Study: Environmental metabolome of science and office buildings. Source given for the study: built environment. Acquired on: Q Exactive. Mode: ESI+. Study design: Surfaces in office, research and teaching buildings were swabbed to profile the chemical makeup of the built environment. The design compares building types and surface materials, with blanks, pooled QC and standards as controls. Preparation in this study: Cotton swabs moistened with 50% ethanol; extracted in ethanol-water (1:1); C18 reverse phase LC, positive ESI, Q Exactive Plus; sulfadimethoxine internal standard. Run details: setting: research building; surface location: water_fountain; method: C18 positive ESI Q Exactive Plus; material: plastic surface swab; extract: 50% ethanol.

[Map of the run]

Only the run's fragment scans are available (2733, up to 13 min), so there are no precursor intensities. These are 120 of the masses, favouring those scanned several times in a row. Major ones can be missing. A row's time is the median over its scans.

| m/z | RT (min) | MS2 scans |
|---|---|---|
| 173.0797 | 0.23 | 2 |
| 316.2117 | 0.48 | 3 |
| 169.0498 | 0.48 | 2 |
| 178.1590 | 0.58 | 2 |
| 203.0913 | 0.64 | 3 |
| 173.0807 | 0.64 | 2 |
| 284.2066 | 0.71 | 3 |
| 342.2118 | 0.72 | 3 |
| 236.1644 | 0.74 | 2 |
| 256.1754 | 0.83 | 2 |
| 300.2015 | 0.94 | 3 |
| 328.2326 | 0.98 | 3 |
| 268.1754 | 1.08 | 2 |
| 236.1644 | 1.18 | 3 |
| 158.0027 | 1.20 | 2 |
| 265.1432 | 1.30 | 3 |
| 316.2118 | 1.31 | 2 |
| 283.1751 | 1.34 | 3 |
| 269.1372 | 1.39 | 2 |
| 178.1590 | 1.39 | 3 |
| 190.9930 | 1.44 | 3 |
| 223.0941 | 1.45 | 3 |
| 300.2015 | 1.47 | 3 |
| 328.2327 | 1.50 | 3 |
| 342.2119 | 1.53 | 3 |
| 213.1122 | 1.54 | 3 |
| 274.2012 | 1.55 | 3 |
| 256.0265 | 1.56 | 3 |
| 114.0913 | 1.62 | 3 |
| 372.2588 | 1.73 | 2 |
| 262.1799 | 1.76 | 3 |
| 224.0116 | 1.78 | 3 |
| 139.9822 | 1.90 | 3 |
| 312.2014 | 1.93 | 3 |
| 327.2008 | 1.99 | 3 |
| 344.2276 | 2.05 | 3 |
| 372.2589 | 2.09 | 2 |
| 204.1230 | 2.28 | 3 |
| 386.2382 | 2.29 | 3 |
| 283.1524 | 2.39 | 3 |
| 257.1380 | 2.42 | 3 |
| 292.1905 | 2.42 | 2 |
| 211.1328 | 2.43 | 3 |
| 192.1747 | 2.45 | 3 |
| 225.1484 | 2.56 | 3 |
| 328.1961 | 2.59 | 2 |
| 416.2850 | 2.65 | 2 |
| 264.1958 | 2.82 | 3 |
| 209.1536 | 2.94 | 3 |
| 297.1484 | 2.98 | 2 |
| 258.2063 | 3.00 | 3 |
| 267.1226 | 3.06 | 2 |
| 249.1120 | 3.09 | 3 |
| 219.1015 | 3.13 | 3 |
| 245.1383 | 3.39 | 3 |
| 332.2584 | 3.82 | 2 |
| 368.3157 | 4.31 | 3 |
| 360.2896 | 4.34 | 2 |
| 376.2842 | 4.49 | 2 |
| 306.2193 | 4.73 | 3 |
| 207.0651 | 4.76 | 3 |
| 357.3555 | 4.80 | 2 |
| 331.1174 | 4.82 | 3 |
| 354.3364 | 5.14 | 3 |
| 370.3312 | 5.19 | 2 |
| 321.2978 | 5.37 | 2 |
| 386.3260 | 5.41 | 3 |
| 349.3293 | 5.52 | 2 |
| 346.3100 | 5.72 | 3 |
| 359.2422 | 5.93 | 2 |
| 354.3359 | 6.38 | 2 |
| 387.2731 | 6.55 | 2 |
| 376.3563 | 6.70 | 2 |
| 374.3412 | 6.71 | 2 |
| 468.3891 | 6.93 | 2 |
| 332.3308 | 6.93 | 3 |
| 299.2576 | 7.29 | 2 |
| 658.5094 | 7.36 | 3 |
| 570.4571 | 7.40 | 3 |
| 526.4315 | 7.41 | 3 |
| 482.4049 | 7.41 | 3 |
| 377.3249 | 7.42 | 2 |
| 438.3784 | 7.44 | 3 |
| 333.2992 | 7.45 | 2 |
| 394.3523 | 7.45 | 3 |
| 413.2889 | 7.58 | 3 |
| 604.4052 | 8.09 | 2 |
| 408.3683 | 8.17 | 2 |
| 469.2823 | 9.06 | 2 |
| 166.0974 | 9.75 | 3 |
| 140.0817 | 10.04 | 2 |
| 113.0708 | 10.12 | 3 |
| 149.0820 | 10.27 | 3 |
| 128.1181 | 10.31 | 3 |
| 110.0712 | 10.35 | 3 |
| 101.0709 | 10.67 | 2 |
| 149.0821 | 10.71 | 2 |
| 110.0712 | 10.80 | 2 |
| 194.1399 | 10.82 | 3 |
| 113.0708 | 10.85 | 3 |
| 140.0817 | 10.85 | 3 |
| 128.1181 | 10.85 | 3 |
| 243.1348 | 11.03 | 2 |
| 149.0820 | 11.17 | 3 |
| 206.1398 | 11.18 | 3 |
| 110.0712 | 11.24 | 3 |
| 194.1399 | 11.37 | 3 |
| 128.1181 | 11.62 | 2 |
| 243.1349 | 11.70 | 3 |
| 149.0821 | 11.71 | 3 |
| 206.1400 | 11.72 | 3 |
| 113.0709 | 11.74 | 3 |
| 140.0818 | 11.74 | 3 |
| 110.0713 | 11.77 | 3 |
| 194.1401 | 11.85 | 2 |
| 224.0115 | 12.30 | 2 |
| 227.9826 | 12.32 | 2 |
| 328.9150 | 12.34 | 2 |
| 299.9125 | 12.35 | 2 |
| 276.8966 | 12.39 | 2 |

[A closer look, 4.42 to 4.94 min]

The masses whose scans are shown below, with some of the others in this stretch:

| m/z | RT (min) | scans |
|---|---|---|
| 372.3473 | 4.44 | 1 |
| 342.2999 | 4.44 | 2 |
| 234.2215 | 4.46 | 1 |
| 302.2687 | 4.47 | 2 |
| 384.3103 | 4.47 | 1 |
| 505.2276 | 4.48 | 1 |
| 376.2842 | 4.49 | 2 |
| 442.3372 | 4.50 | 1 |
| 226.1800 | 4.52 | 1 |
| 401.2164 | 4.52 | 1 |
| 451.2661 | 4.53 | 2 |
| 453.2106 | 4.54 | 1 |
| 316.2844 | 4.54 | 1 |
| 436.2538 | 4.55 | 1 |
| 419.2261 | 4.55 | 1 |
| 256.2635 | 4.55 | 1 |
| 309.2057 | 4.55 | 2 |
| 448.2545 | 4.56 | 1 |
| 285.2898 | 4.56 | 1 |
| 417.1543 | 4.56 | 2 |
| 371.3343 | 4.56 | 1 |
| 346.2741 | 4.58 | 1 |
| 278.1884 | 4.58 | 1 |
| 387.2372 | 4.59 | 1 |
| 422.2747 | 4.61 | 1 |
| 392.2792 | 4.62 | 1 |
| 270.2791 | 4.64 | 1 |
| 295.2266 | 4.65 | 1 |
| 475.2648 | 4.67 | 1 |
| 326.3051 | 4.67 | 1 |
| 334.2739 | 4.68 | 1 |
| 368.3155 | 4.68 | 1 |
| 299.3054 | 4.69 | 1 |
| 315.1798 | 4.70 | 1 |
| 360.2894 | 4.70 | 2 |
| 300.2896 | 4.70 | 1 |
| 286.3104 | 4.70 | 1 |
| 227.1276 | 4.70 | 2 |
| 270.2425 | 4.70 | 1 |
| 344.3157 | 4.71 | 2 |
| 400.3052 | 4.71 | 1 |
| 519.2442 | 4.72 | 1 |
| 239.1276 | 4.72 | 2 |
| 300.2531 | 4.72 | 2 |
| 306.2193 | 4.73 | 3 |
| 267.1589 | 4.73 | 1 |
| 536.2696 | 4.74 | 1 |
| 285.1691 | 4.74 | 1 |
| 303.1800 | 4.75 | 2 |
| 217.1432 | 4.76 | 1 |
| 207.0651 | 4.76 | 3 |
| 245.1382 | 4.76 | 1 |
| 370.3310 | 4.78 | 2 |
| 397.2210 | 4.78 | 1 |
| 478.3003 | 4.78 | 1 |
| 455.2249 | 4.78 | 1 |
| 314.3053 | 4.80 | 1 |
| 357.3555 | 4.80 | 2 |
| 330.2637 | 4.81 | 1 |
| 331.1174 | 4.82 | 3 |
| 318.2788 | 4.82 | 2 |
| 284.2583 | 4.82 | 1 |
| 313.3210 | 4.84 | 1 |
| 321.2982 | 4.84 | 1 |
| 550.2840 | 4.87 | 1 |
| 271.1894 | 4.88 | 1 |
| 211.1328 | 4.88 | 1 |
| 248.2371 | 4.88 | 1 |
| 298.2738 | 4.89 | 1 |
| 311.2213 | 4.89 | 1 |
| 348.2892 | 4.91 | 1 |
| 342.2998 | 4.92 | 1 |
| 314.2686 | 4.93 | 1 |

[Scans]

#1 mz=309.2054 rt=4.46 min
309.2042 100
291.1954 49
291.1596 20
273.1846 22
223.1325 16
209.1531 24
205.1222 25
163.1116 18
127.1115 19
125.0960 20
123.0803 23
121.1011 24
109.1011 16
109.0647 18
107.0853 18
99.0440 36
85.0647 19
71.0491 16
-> Composition C18H29O4+; not identified further. Estimated probability 0.99.
Annotated peaks:
m/z 71.0491 C4H7O+
m/z 85.0647 C5H9O+
m/z 99.0440 C5H7O2+
m/z 107.0853 C8H11+
m/z 109.0647 C7H9O+
m/z 109.1011 C8H13+
m/z 121.1011 C9H13+
m/z 123.0803 C8H11O+
m/z 125.0960 C8H13O+
m/z 127.1115 C8H15O+
m/z 163.1116 C11H15O+
m/z 205.1222 C13H17O2+
m/z 209.1531 C13H21O2+
m/z 223.1325 C13H19O3+ (C5H10O lost)
m/z 273.1846 C18H25O2+ (2 H2O lost)
m/z 291.1954 C18H27O3+ (H2O lost)
m/z 309.2042 C18H29O4+ (precursor)

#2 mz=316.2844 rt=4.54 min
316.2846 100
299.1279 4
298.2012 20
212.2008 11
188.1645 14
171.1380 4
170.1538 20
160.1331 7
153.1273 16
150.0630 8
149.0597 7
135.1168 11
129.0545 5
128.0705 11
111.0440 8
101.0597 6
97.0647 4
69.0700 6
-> Ion formula probably C18H38NO3+. Estimated probability 0.87.
Annotated peaks:
m/z 69.0700 C5H9+
m/z 97.0647 C6H9O+
m/z 101.0597 C5H9O2+
m/z 111.0440 C6H7O2+
m/z 128.0705 C6H10NO2+
m/z 129.0545 C6H9O3+
m/z 135.1168 C10H15+
m/z 153.1273 C10H17O+
m/z 160.1331 C8H18NO2+
m/z 170.1538 C10H20NO+
m/z 171.1380 C10H19O2+
m/z 188.1645 C10H22NO2+
m/z 212.2008 C13H26NO+
m/z 316.2846 C18H38NO3+ (precursor)

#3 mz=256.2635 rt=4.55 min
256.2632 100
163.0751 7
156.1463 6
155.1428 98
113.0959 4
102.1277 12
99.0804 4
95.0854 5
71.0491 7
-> Composition C16H34NO+; not identified further. Estimated probability 0.99.
Annotated peaks:
m/z 71.0491 C4H7O+
m/z 95.0854 C7H11+
m/z 99.0804 C6H11O+
m/z 102.1277 C6H16N+
m/z 113.0959 C7H13O+
m/z 155.1428 C10H19O+
m/z 256.2632 C16H34NO+ (precursor)

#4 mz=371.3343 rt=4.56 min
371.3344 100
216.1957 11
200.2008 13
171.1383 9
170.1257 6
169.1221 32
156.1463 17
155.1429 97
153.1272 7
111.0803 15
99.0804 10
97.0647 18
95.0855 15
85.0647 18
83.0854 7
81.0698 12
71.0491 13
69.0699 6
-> Fragments with one fitting formula: 171.1383 C10H19O2+, 169.1221 C10H17O2+, 155.1429 C10H19O+, 153.1272 C10H17O+, 111.0803 C7H11O+, 99.0804 C6H11O+, 97.0647 C6H9O+, 95.0855 C7H11+, 85.0647 C5H9O+, 83.0854 C6H11+, 81.0698 C6H9+, 71.0491 C4H7O+, 69.0699 C5H9+.

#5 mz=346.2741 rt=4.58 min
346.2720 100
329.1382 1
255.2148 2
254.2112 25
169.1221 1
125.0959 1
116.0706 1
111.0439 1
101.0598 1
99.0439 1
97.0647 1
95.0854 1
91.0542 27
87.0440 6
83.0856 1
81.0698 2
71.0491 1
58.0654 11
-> Likely formula C22H36NO2 ([M]+, ion C22H36NO2+). Estimated probability 0.74.
Annotated peaks:
m/z 58.0654 C3H8N+
m/z 71.0491 C4H7O+
m/z 81.0698 C6H9+
m/z 83.0856 C6H11+
m/z 87.0440 C4H7O2+
m/z 91.0542 C7H7+
m/z 95.0854 C7H11+
m/z 97.0647 C6H9O+
m/z 99.0439 C5H7O2+
m/z 101.0598 C5H9O2+
m/z 111.0439 C6H7O2+
m/z 116.0706 C5H10NO2+
m/z 125.0959 C8H13O+
m/z 169.1221 C10H17O2+
m/z 254.2112 C15H28NO2+ (C7H8 lost)
m/z 346.2720 C22H36NO2+ (precursor)

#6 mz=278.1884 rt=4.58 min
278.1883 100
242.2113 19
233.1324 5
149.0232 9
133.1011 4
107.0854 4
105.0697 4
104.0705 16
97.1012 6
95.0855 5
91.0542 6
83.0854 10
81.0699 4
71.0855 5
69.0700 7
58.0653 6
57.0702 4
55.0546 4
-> Losses from the precursor: HCl to 242.2113. Fragments with one fitting formula: 133.1011 C10H13+, 107.0854 C8H11+, 105.0697 C8H9+, 104.0705 C4H10NO2+, 97.1012 C7H13+, 95.0855 C7H11+, 91.0542 C7H7+, 83.0854 C6H11+, 81.0699 C6H9+, 71.0855 C5H11+, 69.0700 C5H9+, 58.0653 C3H8N+, 57.0702 C4H9+, 55.0546 C4H7+. Commonly read as 91.0542 (benzyl or tropylium), though other structures fit.

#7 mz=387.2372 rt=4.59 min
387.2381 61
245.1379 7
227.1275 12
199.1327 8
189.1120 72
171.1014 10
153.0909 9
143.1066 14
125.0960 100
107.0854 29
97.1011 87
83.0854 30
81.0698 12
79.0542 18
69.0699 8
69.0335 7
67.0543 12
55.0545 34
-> Composition C20H35O7+; not identified further. Estimated probability 1.00.
Annotated peaks:
m/z 55.0545 C4H7+
m/z 67.0543 C5H7+
m/z 69.0335 C4H5O+
m/z 69.0699 C5H9+
m/z 79.0542 C6H7+
m/z 81.0698 C6H9+
m/z 83.0854 C6H11+
m/z 97.1011 C7H13+
m/z 107.0854 C8H11+
m/z 125.0960 C8H13O+
m/z 143.1066 C8H15O2+
m/z 153.0909 C9H13O2+
m/z 171.1014 C9H15O3+
m/z 189.1120 C9H17O4+
m/z 199.1327 C11H19O3+
m/z 227.1275 C12H19O4+
m/z 245.1379 C12H21O5+
m/z 387.2381 C20H35O7+ (precursor)

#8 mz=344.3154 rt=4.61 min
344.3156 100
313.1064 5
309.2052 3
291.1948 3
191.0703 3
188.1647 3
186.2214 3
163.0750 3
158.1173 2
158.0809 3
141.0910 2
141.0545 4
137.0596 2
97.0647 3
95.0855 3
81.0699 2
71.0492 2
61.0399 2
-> Ion formula probably C20H42NO3+. This scan alone may not settle the call. Estimated probability 0.84.
Annotated peaks:
m/z 71.0492 C4H7O+
m/z 81.0699 C6H9+
m/z 95.0855 C7H11+
m/z 97.0647 C6H9O+
m/z 141.0910 C8H13O2+
m/z 158.1173 C8H16NO2+
m/z 186.2214 C12H28N+
m/z 188.1647 C10H22NO2+
m/z 344.3156 C20H42NO3+ (precursor)

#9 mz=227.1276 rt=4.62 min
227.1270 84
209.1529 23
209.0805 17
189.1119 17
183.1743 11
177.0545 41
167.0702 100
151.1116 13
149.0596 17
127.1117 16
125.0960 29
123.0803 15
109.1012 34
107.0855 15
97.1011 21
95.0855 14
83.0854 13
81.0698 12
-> Composition C12H19O4+; not identified further. May be an in-source fragment. Estimated probability 0.99.
Annotated peaks:
m/z 81.0698 C6H9+
m/z 83.0854 C6H11+
m/z 95.0855 C7H11+
m/z 97.1011 C7H13+
m/z 107.0855 C8H11+
m/z 109.1012 C8H13+
m/z 123.0803 C8H11O+
m/z 125.0960 C8H13O+
m/z 127.1117 C8H15O+
m/z 149.0596 C9H9O2+
m/z 151.1116 C10H15O+ (C2H4O3 lost)
m/z 167.0702 C9H11O3+ (C3H8O lost)
m/z 189.1119 C9H17O4+ (C3H2 lost)
m/z 227.1270 C12H19O4+ (precursor)

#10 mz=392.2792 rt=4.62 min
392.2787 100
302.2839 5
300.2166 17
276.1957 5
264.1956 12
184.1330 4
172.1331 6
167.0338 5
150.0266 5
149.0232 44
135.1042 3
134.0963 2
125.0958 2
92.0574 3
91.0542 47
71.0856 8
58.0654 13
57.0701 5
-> Composition C23H38NO4+; not identified further. Estimated probability 0.97.
Annotated peaks:
m/z 57.0701 C4H9+
m/z 58.0654 C3H8N+
m/z 71.0856 C5H11+
m/z 91.0542 C7H7+
m/z 125.0958 C8H13O+
m/z 134.0963 C9H12N+
m/z 149.0232 C8H5O3+
m/z 167.0338 C8H7O4+
m/z 172.1331 C9H18NO2+
m/z 184.1330 C10H18NO2+
m/z 264.1956 C16H26NO2+
m/z 276.1957 C17H26NO2+
m/z 300.2166 C16H30NO4+ (C7H8 lost)
m/z 302.2839 C21H36N+ (C2H2O4 lost)
m/z 392.2787 C23H38NO4+ (precursor)

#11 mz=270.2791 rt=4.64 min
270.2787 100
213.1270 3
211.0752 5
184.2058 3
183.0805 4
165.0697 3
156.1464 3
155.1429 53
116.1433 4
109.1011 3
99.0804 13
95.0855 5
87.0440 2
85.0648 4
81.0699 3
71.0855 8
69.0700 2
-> Composition C17H36NO+; not identified further. Estimated probability 0.99.
Annotated peaks:
m/z 69.0700 C5H9+
m/z 71.0855 C5H11+
m/z 81.0699 C6H9+
m/z 85.0648 C5H9O+
m/z 95.0855 C7H11+
m/z 99.0804 C6H11O+
m/z 109.1011 C8H13+
m/z 116.1433 C7H18N+
m/z 155.1429 C10H19O+
m/z 184.2058 C12H26N+ (C5H10O lost)
m/z 270.2787 C17H36NO+ (precursor)

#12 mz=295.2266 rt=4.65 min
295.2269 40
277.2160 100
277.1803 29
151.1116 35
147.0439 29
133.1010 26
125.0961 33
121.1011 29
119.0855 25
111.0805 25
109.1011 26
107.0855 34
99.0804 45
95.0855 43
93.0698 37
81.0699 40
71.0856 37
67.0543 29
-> Composition C18H31O3+; not identified further. Estimated probability 1.00.
Annotated peaks:
m/z 67.0543 C5H7+
m/z 71.0856 C5H11+
m/z 81.0699 C6H9+
m/z 93.0698 C7H9+
m/z 95.0855 C7H11+
m/z 99.0804 C6H11O+
m/z 107.0855 C8H11+
m/z 109.1011 C8H13+
m/z 111.0805 C7H11O+
m/z 119.0855 C9H11+
m/z 121.1011 C9H13+
m/z 125.0961 C8H13O+
m/z 133.1010 C10H13+
m/z 151.1116 C10H15O+
m/z 277.2160 C18H29O2+ (H2O lost)
m/z 295.2269 C18H31O3+ (precursor)

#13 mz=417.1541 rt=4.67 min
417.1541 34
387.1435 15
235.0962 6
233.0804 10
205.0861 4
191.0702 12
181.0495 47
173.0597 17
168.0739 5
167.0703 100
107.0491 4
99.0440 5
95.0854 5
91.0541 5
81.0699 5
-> Composition C22H25O8+; not identified further. Estimated probability 1.00. Class: Furanoid lignans.
Annotated peaks:
m/z 81.0699 C6H9+
m/z 91.0541 C7H7+
m/z 95.0854 C7H11+
m/z 99.0440 C5H7O2+
m/z 107.0491 C7H7O+
m/z 167.0703 C9H11O3+
m/z 173.0597 C11H9O2+
m/z 181.0495 C9H9O4+
m/z 191.0702 C11H11O3+
m/z 205.0861 C12H13O3+
m/z 233.0804 C13H13O4+
m/z 235.0962 C13H15O4+
m/z 387.1435 C21H23O7+ (CH2O lost)
m/z 417.1541 C22H25O8+ (precursor)

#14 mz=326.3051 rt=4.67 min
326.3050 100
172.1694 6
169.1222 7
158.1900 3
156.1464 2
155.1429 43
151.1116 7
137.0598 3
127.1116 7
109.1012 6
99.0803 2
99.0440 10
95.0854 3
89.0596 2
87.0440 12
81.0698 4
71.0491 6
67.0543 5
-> Ion formula probably C20H40NO2+. Estimated probability 0.78.
Annotated peaks:
m/z 67.0543 C5H7+
m/z 71.0491 C4H7O+
m/z 81.0698 C6H9+
m/z 87.0440 C4H7O2+
m/z 95.0854 C7H11+
m/z 99.0440 C5H7O2+
m/z 99.0803 C6H11O+
m/z 109.1012 C8H13+
m/z 127.1116 C8H15O+
m/z 151.1116 C10H15O+
m/z 155.1429 C10H19O+
m/z 158.1900 C10H24N+
m/z 169.1222 C10H17O2+
m/z 172.1694 C10H22NO+
m/z 326.3050 C20H40NO2+ (precursor)

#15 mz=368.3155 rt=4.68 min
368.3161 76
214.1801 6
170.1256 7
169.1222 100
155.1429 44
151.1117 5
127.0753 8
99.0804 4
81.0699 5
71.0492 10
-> Composition C22H42NO3+; not identified further. Estimated probability 0.94.
Annotated peaks:
m/z 71.0492 C4H7O+
m/z 81.0699 C6H9+
m/z 99.0804 C6H11O+
m/z 127.0753 C7H11O2+
m/z 151.1117 C10H15O+
m/z 155.1429 C10H19O+
m/z 169.1222 C10H17O2+
m/z 214.1801 C12H24NO2+
m/z 368.3161 C22H42NO3+ (precursor)

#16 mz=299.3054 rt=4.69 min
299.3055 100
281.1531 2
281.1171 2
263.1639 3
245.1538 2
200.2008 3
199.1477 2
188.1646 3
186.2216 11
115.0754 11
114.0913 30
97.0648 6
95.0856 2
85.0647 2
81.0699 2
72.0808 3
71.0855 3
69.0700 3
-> Ion formula probably C18H39N2O+. Estimated probability 0.63.
Structure candidates for C18H38N2O [M+H]+, most likely first:
6-amino-N-dodecylhexanamide, CCCCCCCCCCCCNC(=O)CCCCCN: 15%
octadecanehydrazide, CCCCCCCCCCCCCCCCCC(=O)NN: 4%
other: 81%
Annotated peaks:
m/z 69.0700 C5H9+
m/z 71.0855 C5H11+
m/z 72.0808 C4H10N+
m/z 81.0699 C6H9+
m/z 85.0647 C5H9O+
m/z 95.0856 C7H11+
m/z 97.0648 C6H9O+
m/z 114.0913 C6H12NO+
m/z 186.2216 C12H28N+
m/z 200.2008 C12H26NO+ (C6H13N lost)
m/z 299.3055 C18H39N2O+ (precursor)

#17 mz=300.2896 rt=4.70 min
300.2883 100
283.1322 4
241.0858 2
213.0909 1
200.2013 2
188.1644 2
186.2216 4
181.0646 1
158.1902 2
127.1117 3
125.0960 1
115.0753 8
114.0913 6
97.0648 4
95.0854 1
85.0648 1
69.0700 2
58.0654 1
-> Likely formula C18H37NO2 ([M+H]+, ion C18H38NO2+). Estimated probability 0.84.
Annotated peaks:
m/z 58.0654 C3H8N+
m/z 69.0700 C5H9+
m/z 85.0648 C5H9O+
m/z 95.0854 C7H11+
m/z 97.0648 C6H9O+
m/z 114.0913 C6H12NO+
m/z 115.0753 C6H11O2+
m/z 125.0960 C8H13O+
m/z 127.1117 C8H15O+
m/z 158.1902 C10H24N+
m/z 186.2216 C12H28N+
m/z 188.1644 C10H22NO2+
m/z 200.2013 C12H26NO+
m/z 300.2883 C18H38NO2+ (precursor)

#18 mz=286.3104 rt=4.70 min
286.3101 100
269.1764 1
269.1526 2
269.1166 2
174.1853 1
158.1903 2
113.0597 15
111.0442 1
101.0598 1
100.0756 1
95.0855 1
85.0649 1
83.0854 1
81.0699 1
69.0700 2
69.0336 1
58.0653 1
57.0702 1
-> Likely formula C18H40NO ([M]+, ion C18H40NO+).

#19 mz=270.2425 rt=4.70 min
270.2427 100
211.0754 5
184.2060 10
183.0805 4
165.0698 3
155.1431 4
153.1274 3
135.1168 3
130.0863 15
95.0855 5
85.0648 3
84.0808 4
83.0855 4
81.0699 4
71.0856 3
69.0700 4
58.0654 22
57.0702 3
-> Composition C16H32NO2+; not identified further. Estimated probability 1.00.
Annotated peaks:
m/z 57.0702 C4H9+
m/z 58.0654 C3H8N+
m/z 69.0700 C5H9+
m/z 71.0856 C5H11+
m/z 81.0699 C6H9+
m/z 83.0855 C6H11+
m/z 84.0808 C5H10N+
m/z 85.0648 C5H9O+
m/z 95.0855 C7H11+
m/z 130.0863 C6H12NO2+
m/z 135.1168 C10H15+
m/z 153.1274 C10H17O+
m/z 155.1431 C10H19O+
m/z 184.2060 C12H26N+ (C4H6O2 lost)
m/z 270.2427 C16H32NO2+ (precursor)

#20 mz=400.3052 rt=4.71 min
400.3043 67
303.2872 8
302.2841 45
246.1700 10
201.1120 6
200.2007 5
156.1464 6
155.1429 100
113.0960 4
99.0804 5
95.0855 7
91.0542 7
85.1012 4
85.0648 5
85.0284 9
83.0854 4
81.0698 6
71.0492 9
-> Ion formula probably C22H42NO5+. Estimated probability 0.72.
Annotated peaks:
m/z 71.0492 C4H7O+
m/z 81.0698 C6H9+
m/z 83.0854 C6H11+
m/z 85.0284 C4H5O2+
m/z 85.0648 C5H9O+
m/z 85.1012 C6H13+
m/z 91.0542 C7H7+
m/z 95.0855 C7H11+
m/z 99.0804 C6H11O+
m/z 113.0960 C7H13O+
m/z 155.1429 C10H19O+
m/z 200.2007 C12H26NO+
m/z 201.1120 C10H17O4+
m/z 246.1700 C12H24NO4+
m/z 302.2841 C21H36N+
m/z 400.3043 C22H42NO5+ (precursor)

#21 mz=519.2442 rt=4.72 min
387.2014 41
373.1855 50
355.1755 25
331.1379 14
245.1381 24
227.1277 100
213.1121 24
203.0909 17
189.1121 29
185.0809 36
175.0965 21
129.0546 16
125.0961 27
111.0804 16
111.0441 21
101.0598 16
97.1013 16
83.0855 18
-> Losses from the precursor: C5H8O4 to 387.2014, C6H10O4 to 373.1855. Tentative formulas, best first: C24H39O12+, score 0.71. The first would be C24H38O12 as [M+H]+. Assuming C24H39O12+: fragments: 387.2014 C19H31O8+, 373.1855 C18H29O8+, 355.1755 C18H27O7+, 331.1379 C15H23O8+, 245.1381 C12H21O5+, 227.1277 C12H19O4+, 213.1121 C11H17O4+, 203.0909 C9H15O5+, 189.1121 C9H17O4+, 185.0809 C9H13O4+, 175.0965 C8H15O4+, 129.0546 C6H9O3+, 125.0961 C8H13O+, 111.0804 C7H11O+, 111.0441 C6H7O2+, 101.0598 C5H9O2+, 97.1013 C7H13+, 83.0855 C6H11+.

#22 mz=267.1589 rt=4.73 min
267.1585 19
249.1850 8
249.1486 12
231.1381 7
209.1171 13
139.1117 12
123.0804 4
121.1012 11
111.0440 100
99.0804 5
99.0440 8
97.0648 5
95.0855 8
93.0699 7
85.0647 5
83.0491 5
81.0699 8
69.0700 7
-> Composition C15H23O4+; not identified further. Estimated probability 1.00.
Annotated peaks:
m/z 69.0700 C5H9+
m/z 81.0699 C6H9+
m/z 83.0491 C5H7O+
m/z 85.0647 C5H9O+
m/z 93.0699 C7H9+
m/z 95.0855 C7H11+
m/z 97.0648 C6H9O+
m/z 99.0440 C5H7O2+
m/z 99.0804 C6H11O+
m/z 111.0440 C6H7O2+
m/z 121.1012 C9H13+
m/z 123.0804 C8H11O+
m/z 139.1117 C9H15O+
m/z 209.1171 C12H17O3+ (C3H6O lost)
m/z 231.1381 C15H19O2+ (2 H2O lost)
m/z 249.1486 C15H21O3+ (H2O lost)
m/z 267.1585 C15H23O4+ (precursor)

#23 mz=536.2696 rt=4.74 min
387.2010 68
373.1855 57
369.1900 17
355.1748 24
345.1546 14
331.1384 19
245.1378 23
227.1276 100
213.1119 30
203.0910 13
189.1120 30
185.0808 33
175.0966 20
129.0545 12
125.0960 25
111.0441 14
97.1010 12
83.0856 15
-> Ion formula probably C24H42NO12+.
Annotated peaks:
m/z 83.0856 C6H11+
m/z 97.1010 C7H13+
m/z 111.0441 C6H7O2+
m/z 125.0960 C8H13O+
m/z 129.0545 C6H9O3+
m/z 175.0966 C8H15O4+
m/z 185.0808 C9H13O4+
m/z 189.1120 C9H17O4+
m/z 203.0910 C9H15O5+
m/z 213.1119 C11H17O4+
m/z 227.1276 C12H19O4+
m/z 245.1378 C12H21O5+
m/z 331.1384 C15H23O8+
m/z 345.1546 C16H25O8+
m/z 355.1748 C18H27O7+
m/z 369.1900 C19H29O7+
m/z 373.1855 C18H29O8+
m/z 387.2010 C19H31O8+

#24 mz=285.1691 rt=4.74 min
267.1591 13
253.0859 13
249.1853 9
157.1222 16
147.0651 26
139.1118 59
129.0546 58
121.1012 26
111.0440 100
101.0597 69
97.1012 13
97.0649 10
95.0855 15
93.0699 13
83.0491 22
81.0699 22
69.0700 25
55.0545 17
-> Composition C15H25O5+; not identified further. Estimated probability 0.99.
Annotated peaks:
m/z 55.0545 C4H7+
m/z 69.0700 C5H9+
m/z 81.0699 C6H9+
m/z 83.0491 C5H7O+
m/z 93.0699 C7H9+
m/z 95.0855 C7H11+
m/z 97.0649 C6H9O+
m/z 97.1012 C7H13+
m/z 101.0597 C5H9O2+
m/z 111.0440 C6H7O2+
m/z 121.1012 C9H13+
m/z 129.0546 C6H9O3+
m/z 139.1118 C9H15O+
m/z 147.0651 C6H11O4+
m/z 157.1222 C9H17O2+
m/z 267.1591 C15H23O4+ (H2O lost)

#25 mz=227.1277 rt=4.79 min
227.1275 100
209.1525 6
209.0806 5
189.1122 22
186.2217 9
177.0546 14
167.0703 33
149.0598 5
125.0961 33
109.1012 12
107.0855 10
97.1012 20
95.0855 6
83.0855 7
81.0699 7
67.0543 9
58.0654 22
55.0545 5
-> Composition C12H19O4+; not identified further. May be an in-source fragment. Estimated probability 0.99.
Annotated peaks:
m/z 55.0545 C4H7+
m/z 67.0543 C5H7+
m/z 81.0699 C6H9+
m/z 83.0855 C6H11+
m/z 95.0855 C7H11+
m/z 97.1012 C7H13+
m/z 107.0855 C8H11+
m/z 109.1012 C8H13+
m/z 125.0961 C8H13O+
m/z 149.0598 C9H9O2+
m/z 167.0703 C9H11O3+ (C3H8O lost)
m/z 189.1122 C9H17O4+ (C3H2 lost)
m/z 227.1275 C12H19O4+ (precursor)

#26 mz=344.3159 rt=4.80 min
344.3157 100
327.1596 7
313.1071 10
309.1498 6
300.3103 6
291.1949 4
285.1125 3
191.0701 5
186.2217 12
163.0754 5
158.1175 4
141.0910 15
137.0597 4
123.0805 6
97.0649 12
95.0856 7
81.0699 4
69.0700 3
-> Composition C20H42NO3+; not identified further. Estimated probability 0.92.
Annotated peaks:
m/z 69.0700 C5H9+
m/z 81.0699 C6H9+
m/z 95.0856 C7H11+
m/z 97.0649 C6H9O+
m/z 123.0805 C8H11O+
m/z 141.0910 C8H13O2+
m/z 158.1175 C8H16NO2+
m/z 186.2217 C12H28N+
m/z 344.3157 C20H42NO3+ (precursor)

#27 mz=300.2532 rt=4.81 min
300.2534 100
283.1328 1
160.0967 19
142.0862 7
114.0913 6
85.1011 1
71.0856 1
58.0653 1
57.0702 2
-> Composition C17H34NO3+; not identified further. Estimated probability 0.99.
Annotated peaks:
m/z 57.0702 C4H9+
m/z 58.0653 C3H8N+
m/z 71.0856 C5H11+
m/z 85.1011 C6H13+
m/z 114.0913 C6H12NO+
m/z 142.0862 C7H12NO2+
m/z 160.0967 C7H14NO3+
m/z 300.2534 C17H34NO3+ (precursor)

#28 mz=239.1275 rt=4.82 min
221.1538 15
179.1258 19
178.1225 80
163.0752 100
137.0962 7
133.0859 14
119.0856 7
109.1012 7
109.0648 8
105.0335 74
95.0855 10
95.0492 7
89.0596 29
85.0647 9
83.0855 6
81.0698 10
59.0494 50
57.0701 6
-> Likely formula C13H18O4 ([M+H]+, ion C13H19O4+). Estimated probability 0.93. Class: Benzene and substituted derivatives.
Annotated peaks:
m/z 57.0701 C4H9+
m/z 59.0494 C3H7O+
m/z 81.0698 C6H9+
m/z 83.0855 C6H11+
m/z 85.0647 C5H9O+
m/z 89.0596 C4H9O2+
m/z 95.0492 C6H7O+
m/z 95.0855 C7H11+
m/z 105.0335 C7H5O+
m/z 109.0648 C7H9O+
m/z 109.1012 C8H13+
m/z 119.0856 C9H11+
m/z 133.0859 C6H13O3+
m/z 137.0962 C9H13O+
m/z 163.0752 C10H11O2+ (C3H8O2 lost)

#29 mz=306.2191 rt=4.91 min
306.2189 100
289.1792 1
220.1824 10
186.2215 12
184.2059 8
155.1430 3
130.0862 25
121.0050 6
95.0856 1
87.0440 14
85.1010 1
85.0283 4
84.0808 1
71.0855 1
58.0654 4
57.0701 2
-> Fragments with one fitting formula: 155.1430 C10H19O+, 130.0862 C6H12NO2+, 87.0440 C4H7O2+, 85.0283 C4H5O2+, 58.0654 C3H8N+, 57.0701 C4H9+. Tentative formulas, best first: C16H33ClNO2+, score 0.09.

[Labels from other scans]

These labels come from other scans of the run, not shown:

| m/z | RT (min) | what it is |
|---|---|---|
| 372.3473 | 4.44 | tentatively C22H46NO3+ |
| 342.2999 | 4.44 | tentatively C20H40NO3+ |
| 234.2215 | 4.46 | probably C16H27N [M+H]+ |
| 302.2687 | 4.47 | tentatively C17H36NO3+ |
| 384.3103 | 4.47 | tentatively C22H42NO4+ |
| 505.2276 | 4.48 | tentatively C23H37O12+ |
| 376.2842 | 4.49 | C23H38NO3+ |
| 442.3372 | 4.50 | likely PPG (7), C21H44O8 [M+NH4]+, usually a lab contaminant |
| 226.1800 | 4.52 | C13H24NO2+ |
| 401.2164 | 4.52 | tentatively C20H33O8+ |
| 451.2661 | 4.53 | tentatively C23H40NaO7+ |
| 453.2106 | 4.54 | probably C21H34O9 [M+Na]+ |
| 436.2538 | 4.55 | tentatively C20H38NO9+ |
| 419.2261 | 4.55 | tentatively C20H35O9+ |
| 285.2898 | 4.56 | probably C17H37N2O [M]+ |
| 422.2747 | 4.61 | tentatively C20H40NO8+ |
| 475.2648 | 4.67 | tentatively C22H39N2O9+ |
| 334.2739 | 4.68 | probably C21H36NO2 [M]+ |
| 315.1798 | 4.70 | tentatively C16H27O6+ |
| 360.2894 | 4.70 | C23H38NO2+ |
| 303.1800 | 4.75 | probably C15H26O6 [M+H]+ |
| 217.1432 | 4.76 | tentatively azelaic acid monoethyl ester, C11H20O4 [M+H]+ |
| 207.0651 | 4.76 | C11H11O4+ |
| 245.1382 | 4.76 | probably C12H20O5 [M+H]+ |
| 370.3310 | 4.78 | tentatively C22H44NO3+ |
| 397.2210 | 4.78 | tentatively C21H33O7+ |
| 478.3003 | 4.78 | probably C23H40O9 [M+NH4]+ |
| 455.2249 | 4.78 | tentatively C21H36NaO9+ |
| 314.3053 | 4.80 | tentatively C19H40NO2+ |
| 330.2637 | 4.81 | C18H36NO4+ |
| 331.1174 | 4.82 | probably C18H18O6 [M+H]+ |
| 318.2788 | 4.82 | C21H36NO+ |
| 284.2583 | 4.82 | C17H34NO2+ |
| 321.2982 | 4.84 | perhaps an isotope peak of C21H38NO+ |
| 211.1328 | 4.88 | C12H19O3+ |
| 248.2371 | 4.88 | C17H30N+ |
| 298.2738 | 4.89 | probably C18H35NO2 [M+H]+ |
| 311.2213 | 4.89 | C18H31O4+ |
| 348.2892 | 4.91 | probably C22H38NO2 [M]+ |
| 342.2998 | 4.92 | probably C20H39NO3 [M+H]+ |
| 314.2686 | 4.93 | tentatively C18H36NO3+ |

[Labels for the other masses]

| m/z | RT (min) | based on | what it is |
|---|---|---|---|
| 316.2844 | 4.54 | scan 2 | tentatively C18H38NO3+ |
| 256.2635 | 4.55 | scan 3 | C16H34NO+ |
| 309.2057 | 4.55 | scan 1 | C18H29O4+ |
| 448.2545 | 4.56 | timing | probably [M+NH4]+ of the molecule that gives 453.2106 (C21H34O9) |
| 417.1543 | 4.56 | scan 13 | C22H25O8+ |
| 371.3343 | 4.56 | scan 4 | unknown |
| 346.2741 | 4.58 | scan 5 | probably C22H36NO2 [M]+ |
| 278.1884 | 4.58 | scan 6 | unknown |
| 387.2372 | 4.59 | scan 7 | C20H35O7+ |
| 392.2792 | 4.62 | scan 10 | C23H38NO4+ |
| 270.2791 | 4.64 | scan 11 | C17H36NO+ |
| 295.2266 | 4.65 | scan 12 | C18H31O3+ |
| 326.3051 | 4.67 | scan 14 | tentatively C20H40NO2+ |
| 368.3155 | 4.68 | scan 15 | C22H42NO3+ |
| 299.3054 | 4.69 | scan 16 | tentatively C18H39N2O+ |
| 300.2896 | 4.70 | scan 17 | probably C18H37NO2 [M+H]+ |
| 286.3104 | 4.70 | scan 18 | probably C18H40NO [M]+ |
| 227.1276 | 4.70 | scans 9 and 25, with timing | probably [M+H-H2O]+ of the molecule that gives 245.1382 (C12H20O5) |
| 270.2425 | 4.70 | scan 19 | C16H32NO2+ |
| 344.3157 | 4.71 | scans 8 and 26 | tentatively C20H42NO3+ |
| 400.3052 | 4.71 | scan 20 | tentatively C22H42NO5+ |
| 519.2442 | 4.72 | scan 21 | unknown |
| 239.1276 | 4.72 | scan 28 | probably C13H18O4 [M+H]+ |
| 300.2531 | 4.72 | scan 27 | C17H34NO3+ |
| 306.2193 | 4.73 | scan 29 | unknown |
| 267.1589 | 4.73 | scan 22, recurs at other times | C15H23O4+ (perhaps background, or a peak's tail) |
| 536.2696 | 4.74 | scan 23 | tentatively C24H42NO12+ |
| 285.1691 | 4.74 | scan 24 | C15H25O5+ |
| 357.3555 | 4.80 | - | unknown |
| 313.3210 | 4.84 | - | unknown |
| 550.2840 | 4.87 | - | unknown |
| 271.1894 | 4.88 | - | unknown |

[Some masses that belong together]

- At 4.54 min, 2 masses probably come from one molecule, C21H34O9: 453.2106 [M+Na]+ and 448.2545 [M+NH4]+.
- At 4.76 min, 2 masses probably come from one molecule, C12H20O5: 245.1382 [M+H]+ and 227.1276 [M+H-H2O]+.